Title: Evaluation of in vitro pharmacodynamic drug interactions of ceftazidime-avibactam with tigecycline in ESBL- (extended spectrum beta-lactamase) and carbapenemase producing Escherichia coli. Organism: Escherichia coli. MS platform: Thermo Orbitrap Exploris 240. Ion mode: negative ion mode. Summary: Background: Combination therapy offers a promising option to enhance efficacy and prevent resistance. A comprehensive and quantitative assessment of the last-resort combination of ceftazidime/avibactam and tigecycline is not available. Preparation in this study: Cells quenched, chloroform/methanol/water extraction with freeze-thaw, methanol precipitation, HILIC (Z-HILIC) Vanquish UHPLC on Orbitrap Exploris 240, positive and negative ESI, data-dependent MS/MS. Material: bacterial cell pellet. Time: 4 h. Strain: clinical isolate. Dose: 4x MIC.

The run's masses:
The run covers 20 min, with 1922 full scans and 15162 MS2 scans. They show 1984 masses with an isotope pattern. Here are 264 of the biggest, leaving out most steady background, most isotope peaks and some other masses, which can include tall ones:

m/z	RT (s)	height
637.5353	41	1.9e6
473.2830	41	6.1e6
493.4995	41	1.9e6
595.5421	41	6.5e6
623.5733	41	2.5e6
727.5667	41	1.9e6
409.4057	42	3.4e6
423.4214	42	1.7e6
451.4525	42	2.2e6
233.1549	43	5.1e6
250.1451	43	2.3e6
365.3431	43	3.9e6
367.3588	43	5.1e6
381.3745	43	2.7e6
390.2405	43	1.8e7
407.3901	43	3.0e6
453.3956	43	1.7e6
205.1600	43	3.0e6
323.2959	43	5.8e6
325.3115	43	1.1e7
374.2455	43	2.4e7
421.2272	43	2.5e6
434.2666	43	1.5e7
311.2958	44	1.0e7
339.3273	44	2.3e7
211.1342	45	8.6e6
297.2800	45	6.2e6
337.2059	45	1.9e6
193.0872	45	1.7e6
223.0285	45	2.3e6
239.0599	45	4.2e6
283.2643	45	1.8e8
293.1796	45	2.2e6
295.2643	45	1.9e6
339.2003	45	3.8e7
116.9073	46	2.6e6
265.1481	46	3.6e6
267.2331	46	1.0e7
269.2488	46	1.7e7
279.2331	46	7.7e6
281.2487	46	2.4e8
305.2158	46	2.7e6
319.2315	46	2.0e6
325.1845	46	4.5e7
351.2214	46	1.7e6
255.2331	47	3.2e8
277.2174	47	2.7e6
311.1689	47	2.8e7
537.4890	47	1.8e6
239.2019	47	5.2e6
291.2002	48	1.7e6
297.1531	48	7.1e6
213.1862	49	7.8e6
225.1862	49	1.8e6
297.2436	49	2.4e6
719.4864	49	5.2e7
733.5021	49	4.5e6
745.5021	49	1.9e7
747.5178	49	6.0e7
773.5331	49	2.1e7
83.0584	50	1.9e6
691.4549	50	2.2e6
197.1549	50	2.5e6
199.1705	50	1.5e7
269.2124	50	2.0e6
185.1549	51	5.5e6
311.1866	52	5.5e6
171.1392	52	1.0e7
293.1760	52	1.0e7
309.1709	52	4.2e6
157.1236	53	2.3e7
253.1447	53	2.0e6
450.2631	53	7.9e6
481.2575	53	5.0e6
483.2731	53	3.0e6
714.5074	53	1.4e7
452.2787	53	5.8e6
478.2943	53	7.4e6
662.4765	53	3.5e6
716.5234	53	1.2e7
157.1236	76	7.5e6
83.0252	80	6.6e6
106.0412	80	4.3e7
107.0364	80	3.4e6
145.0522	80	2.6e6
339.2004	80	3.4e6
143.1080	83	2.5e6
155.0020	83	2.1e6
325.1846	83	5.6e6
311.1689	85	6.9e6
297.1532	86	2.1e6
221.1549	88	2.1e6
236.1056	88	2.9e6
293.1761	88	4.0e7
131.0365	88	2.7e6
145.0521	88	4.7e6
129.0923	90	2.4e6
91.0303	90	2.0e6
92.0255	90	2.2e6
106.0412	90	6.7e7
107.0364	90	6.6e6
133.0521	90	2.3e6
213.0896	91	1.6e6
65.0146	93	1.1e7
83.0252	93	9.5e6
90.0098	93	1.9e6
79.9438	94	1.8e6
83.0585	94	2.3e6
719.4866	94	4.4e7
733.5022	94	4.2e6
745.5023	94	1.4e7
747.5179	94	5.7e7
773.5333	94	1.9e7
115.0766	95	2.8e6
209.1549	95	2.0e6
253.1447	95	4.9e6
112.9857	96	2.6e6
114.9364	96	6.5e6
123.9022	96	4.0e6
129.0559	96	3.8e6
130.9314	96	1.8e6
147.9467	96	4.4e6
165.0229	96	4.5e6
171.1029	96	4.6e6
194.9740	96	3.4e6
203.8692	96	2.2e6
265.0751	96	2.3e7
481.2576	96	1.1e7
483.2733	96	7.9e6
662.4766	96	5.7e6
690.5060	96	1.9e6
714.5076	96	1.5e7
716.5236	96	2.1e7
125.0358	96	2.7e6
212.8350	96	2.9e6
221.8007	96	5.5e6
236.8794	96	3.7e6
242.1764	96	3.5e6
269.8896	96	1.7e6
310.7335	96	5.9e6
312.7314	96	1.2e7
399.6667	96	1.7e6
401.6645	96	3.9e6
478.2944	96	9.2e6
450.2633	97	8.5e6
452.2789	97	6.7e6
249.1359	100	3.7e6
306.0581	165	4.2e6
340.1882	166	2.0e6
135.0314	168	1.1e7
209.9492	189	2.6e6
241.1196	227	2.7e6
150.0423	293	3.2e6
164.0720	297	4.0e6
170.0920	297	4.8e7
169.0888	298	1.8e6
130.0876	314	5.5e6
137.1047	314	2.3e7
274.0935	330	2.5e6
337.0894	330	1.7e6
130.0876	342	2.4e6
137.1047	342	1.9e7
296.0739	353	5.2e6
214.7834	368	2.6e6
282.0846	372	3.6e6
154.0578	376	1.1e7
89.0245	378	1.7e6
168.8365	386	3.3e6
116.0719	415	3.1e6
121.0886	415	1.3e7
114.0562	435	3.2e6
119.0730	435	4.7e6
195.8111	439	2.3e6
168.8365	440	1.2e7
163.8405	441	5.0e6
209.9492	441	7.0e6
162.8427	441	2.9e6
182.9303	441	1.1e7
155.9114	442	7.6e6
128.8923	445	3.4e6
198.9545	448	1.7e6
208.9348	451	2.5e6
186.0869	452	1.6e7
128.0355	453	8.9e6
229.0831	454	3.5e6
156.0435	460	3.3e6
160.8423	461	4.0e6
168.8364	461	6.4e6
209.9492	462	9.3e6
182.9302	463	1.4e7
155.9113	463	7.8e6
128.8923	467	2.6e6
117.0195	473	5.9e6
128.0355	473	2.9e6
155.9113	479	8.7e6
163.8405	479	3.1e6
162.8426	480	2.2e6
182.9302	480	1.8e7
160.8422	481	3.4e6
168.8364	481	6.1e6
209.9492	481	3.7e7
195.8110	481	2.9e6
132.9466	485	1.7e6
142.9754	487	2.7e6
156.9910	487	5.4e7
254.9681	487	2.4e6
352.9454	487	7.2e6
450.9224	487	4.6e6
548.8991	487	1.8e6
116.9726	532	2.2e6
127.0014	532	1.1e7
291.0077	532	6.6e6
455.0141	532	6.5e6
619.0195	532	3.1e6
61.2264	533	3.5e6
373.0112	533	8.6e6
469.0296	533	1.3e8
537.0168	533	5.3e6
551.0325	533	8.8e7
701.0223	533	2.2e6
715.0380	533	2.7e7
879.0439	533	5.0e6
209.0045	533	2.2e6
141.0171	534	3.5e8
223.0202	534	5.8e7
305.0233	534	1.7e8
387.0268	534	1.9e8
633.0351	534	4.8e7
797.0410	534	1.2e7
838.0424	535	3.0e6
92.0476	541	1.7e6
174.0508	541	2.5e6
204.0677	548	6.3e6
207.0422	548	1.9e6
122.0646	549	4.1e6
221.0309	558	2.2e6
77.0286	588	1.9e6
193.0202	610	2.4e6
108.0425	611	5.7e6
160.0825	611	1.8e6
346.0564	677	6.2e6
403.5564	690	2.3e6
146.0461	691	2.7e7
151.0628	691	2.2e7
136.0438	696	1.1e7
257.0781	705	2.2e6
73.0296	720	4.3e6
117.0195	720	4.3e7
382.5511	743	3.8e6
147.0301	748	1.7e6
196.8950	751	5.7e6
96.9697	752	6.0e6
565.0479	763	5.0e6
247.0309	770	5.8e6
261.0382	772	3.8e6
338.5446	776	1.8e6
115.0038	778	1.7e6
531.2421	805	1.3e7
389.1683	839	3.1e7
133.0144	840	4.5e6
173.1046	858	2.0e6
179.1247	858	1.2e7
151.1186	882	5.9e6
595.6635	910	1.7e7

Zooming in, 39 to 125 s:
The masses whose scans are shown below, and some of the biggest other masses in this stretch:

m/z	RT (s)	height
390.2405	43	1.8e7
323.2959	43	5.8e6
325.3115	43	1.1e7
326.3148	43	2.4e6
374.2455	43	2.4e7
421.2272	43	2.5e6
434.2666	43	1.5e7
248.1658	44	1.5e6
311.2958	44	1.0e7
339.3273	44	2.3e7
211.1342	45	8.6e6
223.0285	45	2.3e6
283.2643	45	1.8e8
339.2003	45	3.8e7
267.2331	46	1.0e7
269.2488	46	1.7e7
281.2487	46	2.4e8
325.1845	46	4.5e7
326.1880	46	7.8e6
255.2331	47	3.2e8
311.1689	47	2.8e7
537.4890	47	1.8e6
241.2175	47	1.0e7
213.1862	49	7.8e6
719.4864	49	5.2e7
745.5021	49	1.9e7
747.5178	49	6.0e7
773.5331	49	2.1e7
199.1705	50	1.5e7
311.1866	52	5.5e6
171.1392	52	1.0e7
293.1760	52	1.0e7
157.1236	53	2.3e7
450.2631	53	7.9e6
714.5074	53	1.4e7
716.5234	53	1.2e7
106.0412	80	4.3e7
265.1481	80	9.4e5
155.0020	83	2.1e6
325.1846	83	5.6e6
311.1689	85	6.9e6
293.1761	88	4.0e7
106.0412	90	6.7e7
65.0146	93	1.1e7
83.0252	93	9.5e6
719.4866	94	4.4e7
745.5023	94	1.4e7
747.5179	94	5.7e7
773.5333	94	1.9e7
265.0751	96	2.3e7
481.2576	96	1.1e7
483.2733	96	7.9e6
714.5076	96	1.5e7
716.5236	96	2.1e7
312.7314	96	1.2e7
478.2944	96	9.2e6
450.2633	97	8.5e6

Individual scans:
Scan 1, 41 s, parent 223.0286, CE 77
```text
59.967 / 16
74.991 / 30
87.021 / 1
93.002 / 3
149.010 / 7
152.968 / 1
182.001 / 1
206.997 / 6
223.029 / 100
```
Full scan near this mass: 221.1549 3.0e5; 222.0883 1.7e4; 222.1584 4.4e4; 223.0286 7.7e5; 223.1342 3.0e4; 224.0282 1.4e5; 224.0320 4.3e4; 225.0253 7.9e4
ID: Formula candidates: C7H11O6S-, score 0.72. Top candidate: [M-H]- of C7H12O6S. If C7H11O6S-: fragment formulas: 206.997 C6H7O6S-, 149.010 C4H5O6-, 93.002 C2H5O2S-, 74.991 C2H3OS-.

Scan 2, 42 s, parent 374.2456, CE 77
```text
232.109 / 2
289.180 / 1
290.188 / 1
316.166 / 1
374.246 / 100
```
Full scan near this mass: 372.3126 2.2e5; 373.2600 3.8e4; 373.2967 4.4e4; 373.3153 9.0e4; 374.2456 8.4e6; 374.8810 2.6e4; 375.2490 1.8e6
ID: Tentatively CC(C)(C)C(=O)Nc1cc(NC(=O)C(C)(C)C)cc(NC(=O)C(C)(C)C)c1 (C21H33N3O3, [M-H]-). Estimated probability 0.55. Class: Benzene and substituted derivatives.
Assigned peaks: 374.246 precursor; 316.166 C17H22N3O3- (loss of C4H10); 290.188 C16H24N3O2- (loss of C5H8O); 289.180 C16H23N3O2-•; 232.109 C12H14N3O2-
Ranked candidates for C21H33N3O3 [M-H]-: CC(C)(C)C(=O)Nc1cc(NC(=O)C(C)(C)C)cc(NC(=O)C(C)(C)C)c1: 0.55; not listed: 0.45

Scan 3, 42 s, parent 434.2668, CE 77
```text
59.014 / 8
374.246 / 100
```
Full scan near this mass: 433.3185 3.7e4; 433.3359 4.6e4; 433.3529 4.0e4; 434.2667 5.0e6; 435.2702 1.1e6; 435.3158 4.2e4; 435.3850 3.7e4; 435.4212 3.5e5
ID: Appears at about the same time as scan 2, and together they fit one molecule, C21H33N3O3, as [M-H]- there and [M+CH3COO]- here. So this ion is probably C23H36N3O5-.
Assigned peaks: 374.246 C21H32N3O3- (loss of C2H4O2); 59.014 C2H3O2-

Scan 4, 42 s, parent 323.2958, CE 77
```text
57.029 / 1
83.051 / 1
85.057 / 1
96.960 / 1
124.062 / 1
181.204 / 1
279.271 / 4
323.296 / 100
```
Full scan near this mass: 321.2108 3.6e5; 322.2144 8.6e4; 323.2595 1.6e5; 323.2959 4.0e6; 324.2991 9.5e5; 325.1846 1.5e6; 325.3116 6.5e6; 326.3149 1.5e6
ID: Ion formula C21H39O2-; adduct and structure open.

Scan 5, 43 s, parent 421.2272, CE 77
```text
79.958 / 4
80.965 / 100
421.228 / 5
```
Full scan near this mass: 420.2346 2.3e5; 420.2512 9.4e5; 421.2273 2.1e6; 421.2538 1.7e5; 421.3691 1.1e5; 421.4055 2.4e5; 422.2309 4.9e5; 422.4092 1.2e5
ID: Tentatively Docusate, CCCCC(CC)COC(=O)CC(C(=O)OCC(CC)CCCC)S(=O)(=O)O (C20H38O7S, [M-H]-). Estimated probability 0.52. Class: Fatty Acyls.
Assigned peaks: 421.228 precursor; 80.965 HO3S-
Ranked candidates for C20H38O7S [M-H]-: Docusate, CCCCC(CC)COC(=O)CC(C(=O)OCC(CC)CCCC)S(=O)(=O)O: 0.52; 1,4-dioctoxy-1,4-dioxobutane-2-sulfonic acid, CCCCCCCCOC(=O)CC(C(=O)OCCCCCCCC)S(=O)(=O)O: 0.10; CC(COC(=O)CC(C(=O)OCC(C)CC(C)(C)C)S(=O)(=O)O)CC(C)(C)C: 0.06; CCCC(C)C(CC)OC(=O)CC(C(=O)OC(CC)C(C)CCC)S(=O)(=O)O: 0.05; not listed: 0.27

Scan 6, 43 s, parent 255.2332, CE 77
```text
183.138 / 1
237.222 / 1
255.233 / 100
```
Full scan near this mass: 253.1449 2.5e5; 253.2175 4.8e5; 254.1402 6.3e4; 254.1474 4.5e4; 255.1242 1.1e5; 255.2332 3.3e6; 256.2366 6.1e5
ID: Ion formula C16H31O2-; adduct and structure open. May be an in-source fragment.

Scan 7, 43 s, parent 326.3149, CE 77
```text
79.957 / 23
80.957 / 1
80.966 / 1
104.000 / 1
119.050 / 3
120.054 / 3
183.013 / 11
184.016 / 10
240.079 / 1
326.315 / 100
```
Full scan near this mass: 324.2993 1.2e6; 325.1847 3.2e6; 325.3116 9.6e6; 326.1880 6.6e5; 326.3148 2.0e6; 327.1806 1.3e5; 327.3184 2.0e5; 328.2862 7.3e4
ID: Tentative composition C21H41O2-. What was isolated is the M+1 isotope of that ion.

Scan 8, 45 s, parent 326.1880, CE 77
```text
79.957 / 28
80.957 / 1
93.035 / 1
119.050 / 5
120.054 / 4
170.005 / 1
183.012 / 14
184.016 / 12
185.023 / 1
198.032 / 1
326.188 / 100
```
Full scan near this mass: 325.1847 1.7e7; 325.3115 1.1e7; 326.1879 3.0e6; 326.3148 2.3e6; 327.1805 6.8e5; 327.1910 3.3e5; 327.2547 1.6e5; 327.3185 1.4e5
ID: C18H29O3S-; most likely C18H30O3S as [M-H]-. No structure assigned. Estimated probability 0.92. Class: Benzene and substituted derivatives. What was isolated is the M+1 isotope of that ion.

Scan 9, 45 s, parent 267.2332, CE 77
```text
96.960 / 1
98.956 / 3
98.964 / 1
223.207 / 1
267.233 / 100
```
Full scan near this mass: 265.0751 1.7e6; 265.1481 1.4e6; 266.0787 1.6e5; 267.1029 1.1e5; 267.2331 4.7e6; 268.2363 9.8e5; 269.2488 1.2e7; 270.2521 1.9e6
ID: Ion formula C17H31O2-; adduct and structure open. May be an in-source fragment.

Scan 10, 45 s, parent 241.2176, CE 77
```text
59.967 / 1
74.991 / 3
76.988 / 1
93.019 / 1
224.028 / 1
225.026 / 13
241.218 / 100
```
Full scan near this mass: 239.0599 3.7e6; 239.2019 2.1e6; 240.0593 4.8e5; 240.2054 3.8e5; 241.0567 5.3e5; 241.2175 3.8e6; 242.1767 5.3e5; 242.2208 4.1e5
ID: Tentative composition C15H29O2-.

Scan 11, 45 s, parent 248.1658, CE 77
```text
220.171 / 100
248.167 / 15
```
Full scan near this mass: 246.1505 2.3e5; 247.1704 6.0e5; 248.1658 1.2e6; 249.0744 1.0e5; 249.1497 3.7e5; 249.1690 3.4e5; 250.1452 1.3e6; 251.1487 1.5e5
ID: Tentative composition C15H22NO2-. Estimated probability 0.82.
Assigned peaks: 248.167 precursor; 220.171 C14H22NO- (loss of CO)

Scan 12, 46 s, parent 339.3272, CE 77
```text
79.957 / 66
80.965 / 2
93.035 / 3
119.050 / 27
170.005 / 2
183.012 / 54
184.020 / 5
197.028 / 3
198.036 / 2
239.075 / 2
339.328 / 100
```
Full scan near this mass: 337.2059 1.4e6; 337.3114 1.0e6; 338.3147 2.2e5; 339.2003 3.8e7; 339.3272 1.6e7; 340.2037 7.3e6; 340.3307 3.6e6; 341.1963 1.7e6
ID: Tentative composition C22H43O2-. The spectrum may be mixed.

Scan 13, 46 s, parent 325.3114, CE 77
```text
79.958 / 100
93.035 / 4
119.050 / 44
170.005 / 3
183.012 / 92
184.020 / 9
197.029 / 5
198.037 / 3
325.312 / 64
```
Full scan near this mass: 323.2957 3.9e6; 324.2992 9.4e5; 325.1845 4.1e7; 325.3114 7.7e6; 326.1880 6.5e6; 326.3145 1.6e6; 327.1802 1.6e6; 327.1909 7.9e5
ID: Tentative composition C21H41O2-. The spectrum may be mixed.

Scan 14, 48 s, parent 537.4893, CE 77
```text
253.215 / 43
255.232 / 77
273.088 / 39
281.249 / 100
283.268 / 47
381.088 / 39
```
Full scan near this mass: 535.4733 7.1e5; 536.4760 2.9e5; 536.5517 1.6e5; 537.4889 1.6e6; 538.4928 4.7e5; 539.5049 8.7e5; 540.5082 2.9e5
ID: [M-H]- of C34H66O4; a weak lead is Hexadecanoyl-8-hydroxyoctadecanoate ester, CCCCCCCCCCCCCCCC(=O)OC(CCCCCCCCCC)CCCCCCC(=O)O or something close to it.

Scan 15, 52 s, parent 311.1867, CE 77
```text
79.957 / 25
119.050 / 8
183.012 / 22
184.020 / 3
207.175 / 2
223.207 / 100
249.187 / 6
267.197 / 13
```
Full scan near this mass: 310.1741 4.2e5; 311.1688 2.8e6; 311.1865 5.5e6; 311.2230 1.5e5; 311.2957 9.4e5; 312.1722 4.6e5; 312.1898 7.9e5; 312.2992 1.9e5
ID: C17H27O5-; most likely C17H28O5 as [M-H]-. No structure assigned. Estimated probability 0.87.
Assigned peaks: 267.197 C16H27O3- (loss of CO2); 249.187 C16H25O2- (loss of CH2O3); 223.207 C15H27O- (loss of C2O4); 119.050 C8H7O-
Ranked candidates for C17H28O5 [M-H]-: 11-(2-hydroxy-3,4-dimethyl-5-oxofuran-2-yl)undecanoic acid, CC1=C(C)C(O)(CCCCCCCCCCC(=O)O)OC1=O: 0.19; COC(C)(C)CCCC(C)CC=C(C(=O)O)C(C)=CC(=O)O: 0.15; 5-oxo-2-(1-oxododecan-2-yl)oxolane-2-carboxylic acid, CCCCCCCCCCC(C=O)C1(C(=O)O)CCC(=O)O1: 0.03; not listed: 0.63

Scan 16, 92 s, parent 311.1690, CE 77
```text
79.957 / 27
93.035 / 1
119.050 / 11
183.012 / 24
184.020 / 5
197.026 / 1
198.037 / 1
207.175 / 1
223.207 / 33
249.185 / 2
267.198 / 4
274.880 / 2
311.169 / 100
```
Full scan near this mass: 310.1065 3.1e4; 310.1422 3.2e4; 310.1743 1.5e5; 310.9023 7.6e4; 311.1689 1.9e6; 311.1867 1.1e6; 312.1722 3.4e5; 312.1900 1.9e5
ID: C17H27O3S-; most likely C17H28O3S as [M-H]-. No structure assigned. Estimated probability 0.99. Class: Benzene and substituted derivatives.
Assigned peaks: 311.169 precursor; 267.198 C16H27O3- (loss of CS); 249.185 C16H25O2- (loss of CH2OS); 223.207 C15H27O- (loss of C2O2S); 184.020 C8H8O3S-•; 183.012 C8H7O3S-; 119.050 C8H7O-
Ranked candidates for C17H28O3S [M-H]-: 4-undecan-3-ylbenzenesulfonic acid, CCCCCCCCC(CC)c1ccc(S(=O)(=O)O)cc1: 0.08; 4-undecan-2-ylbenzenesulfonic acid, CCCCCCCCCC(C)c1ccc(S(=O)(=O)O)cc1: 0.08; not listed: 0.84

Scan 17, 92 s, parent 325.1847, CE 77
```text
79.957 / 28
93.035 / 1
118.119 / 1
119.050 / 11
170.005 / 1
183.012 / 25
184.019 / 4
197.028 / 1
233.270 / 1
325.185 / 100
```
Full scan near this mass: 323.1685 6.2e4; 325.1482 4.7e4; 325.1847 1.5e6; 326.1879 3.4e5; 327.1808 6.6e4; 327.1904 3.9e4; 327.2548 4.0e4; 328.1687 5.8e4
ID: C18H29O3S-; most likely C18H30O3S as [M-H]-. No structure assigned. Estimated probability 0.99. Class: Benzene and substituted derivatives.
Assigned peaks: 325.185 precursor; 197.028 C9H9O3S-; 183.012 C8H7O3S-; 119.050 C8H7O-; 93.035 C6H5O-
Ranked candidates for C18H30O3S [M-H]-: 4-dodecan-3-ylbenzenesulfonic acid, CCCCCCCCCC(CC)c1ccc(S(=O)(=O)O)cc1: 0.14; 2-dodecan-3-ylbenzenesulfonic acid, CCCCCCCCCC(CC)c1ccccc1S(=O)(=O)O: 0.05; 4-dodecan-2-ylbenzenesulfonic acid, CCCCCCCCCCC(C)c1ccc(S(=O)(=O)O)cc1: 0.05; not listed: 0.76

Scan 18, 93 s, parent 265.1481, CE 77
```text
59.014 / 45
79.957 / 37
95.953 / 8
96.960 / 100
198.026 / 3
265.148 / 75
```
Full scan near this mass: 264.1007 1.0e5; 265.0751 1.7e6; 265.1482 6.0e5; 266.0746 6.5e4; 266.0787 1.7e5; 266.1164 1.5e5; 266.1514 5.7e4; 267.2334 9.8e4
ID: C12H25O4S-; most likely C12H26O4S as [M-H]-. No structure assigned. Estimated probability 0.98. Class: Organic sulfuric acids and derivatives.
Assigned peaks: 265.148 precursor; 96.960 HO4S-; 59.014 C2H3O2-

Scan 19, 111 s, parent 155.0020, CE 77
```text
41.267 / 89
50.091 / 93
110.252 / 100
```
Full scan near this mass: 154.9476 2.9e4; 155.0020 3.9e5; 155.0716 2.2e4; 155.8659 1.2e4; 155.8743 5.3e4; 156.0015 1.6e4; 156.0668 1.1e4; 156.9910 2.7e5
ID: Tentative composition C3H7O5S-. This scan alone may not settle the call. Some main peaks are unassigned, so the spectrum may be mixed.

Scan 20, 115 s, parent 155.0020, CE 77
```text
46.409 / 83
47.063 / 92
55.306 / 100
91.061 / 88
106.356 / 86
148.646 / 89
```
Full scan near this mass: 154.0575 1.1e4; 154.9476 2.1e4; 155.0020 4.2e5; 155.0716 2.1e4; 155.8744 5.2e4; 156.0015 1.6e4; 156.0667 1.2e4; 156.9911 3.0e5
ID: Tentative composition C3H7O5S-. This scan alone may not settle the call. Some main peaks are unassigned, so the spectrum may be mixed.

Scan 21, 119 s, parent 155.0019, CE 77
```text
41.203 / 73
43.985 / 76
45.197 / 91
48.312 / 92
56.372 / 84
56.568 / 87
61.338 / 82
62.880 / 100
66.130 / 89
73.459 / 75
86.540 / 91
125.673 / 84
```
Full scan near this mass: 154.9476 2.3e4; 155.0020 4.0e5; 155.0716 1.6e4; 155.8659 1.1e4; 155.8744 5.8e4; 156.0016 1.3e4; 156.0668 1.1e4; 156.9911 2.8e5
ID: Tentative composition C3H7O5S-. This scan alone may not settle the call. Some main peaks are unassigned, so the spectrum may be mixed.

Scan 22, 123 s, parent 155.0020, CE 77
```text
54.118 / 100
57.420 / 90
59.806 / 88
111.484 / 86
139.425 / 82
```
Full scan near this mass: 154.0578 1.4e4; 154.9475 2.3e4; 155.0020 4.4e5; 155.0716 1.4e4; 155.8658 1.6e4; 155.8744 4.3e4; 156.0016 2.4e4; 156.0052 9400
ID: Tentative composition C3H7O5S-. This scan alone may not settle the call. Some main peaks are unassigned, so the spectrum may be mixed.

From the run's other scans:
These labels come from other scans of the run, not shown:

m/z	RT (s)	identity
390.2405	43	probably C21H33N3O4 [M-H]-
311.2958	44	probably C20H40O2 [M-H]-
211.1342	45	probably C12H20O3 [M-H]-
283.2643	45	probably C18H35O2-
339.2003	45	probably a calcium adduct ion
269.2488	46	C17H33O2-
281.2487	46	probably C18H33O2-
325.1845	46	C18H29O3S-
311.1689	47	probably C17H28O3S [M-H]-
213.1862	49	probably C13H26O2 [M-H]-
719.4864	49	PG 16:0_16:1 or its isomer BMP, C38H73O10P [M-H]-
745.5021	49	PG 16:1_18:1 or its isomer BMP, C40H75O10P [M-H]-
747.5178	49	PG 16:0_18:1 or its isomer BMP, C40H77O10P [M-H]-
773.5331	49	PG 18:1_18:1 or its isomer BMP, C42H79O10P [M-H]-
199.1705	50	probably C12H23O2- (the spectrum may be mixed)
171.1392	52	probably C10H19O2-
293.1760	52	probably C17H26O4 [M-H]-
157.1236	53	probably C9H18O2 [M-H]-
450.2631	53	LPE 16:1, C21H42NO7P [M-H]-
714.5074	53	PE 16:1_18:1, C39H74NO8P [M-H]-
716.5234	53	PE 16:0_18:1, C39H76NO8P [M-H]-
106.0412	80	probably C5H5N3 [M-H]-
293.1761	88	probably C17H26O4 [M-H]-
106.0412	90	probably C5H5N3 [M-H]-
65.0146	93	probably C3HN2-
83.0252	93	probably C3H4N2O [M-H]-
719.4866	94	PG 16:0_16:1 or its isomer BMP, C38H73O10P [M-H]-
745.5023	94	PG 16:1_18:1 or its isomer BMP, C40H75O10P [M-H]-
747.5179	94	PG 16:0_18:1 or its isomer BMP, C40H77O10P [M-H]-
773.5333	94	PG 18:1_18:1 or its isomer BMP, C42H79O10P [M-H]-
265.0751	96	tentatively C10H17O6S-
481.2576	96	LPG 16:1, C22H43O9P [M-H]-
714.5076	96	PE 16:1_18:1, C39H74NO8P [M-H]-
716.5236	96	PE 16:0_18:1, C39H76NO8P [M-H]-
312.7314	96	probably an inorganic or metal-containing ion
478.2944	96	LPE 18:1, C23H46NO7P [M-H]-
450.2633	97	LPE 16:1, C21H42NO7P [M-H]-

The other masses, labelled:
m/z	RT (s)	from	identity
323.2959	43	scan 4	probably C21H39O2-
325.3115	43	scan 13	tentatively C21H41O2- (the spectrum may be mixed)
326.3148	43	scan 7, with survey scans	probably an isotope peak of 325.3115
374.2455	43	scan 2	tentatively CC(C)(C)C(=O)Nc1cc(NC(=O)C(C)(C)C)cc(NC(=O)C(C)(C)C)c1, C21H33N3O3 [M-H]-, usually a lab contaminant
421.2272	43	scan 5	tentatively Docusate, C20H38O7S [M-H]-, usually a lab contaminant
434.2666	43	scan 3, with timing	probably [M+CH3COO]- of the molecule that gives 374.2455 (C21H33N3O3), usually a lab contaminant
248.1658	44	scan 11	tentatively C15H22NO2-
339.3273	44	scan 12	tentatively C22H43O2- (the spectrum may be mixed)
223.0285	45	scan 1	unlabelled
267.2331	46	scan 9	probably C17H31O2-
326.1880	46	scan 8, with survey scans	probably an isotope peak of 325.1845
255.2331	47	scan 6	probably C16H31O2-
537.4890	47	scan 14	tentatively Hexadecanoyl-8-hydroxyoctadecanoate ester or an isomer, C34H66O4 [M-H]-
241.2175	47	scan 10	tentatively C15H29O2-
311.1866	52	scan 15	probably C17H28O5 [M-H]-
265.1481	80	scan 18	probably C12H26O4S [M-H]-
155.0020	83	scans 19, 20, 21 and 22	tentatively C3H7O5S- (the spectrum may be mixed)
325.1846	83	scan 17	probably C18H30O3S [M-H]-
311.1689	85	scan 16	probably C17H28O3S [M-H]-
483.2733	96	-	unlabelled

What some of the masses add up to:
- At 43 s, 2 masses probably come from one molecule, tentatively CC(C)(C)C(=O)Nc1cc(NC(=O)C(C)(C)C)cc(NC(=O)C(C)(C)C)c1 (C21H33N3O3), usually a lab contaminant: 374.2455 [M-H]- and 434.2666 [M+CH3COO]-.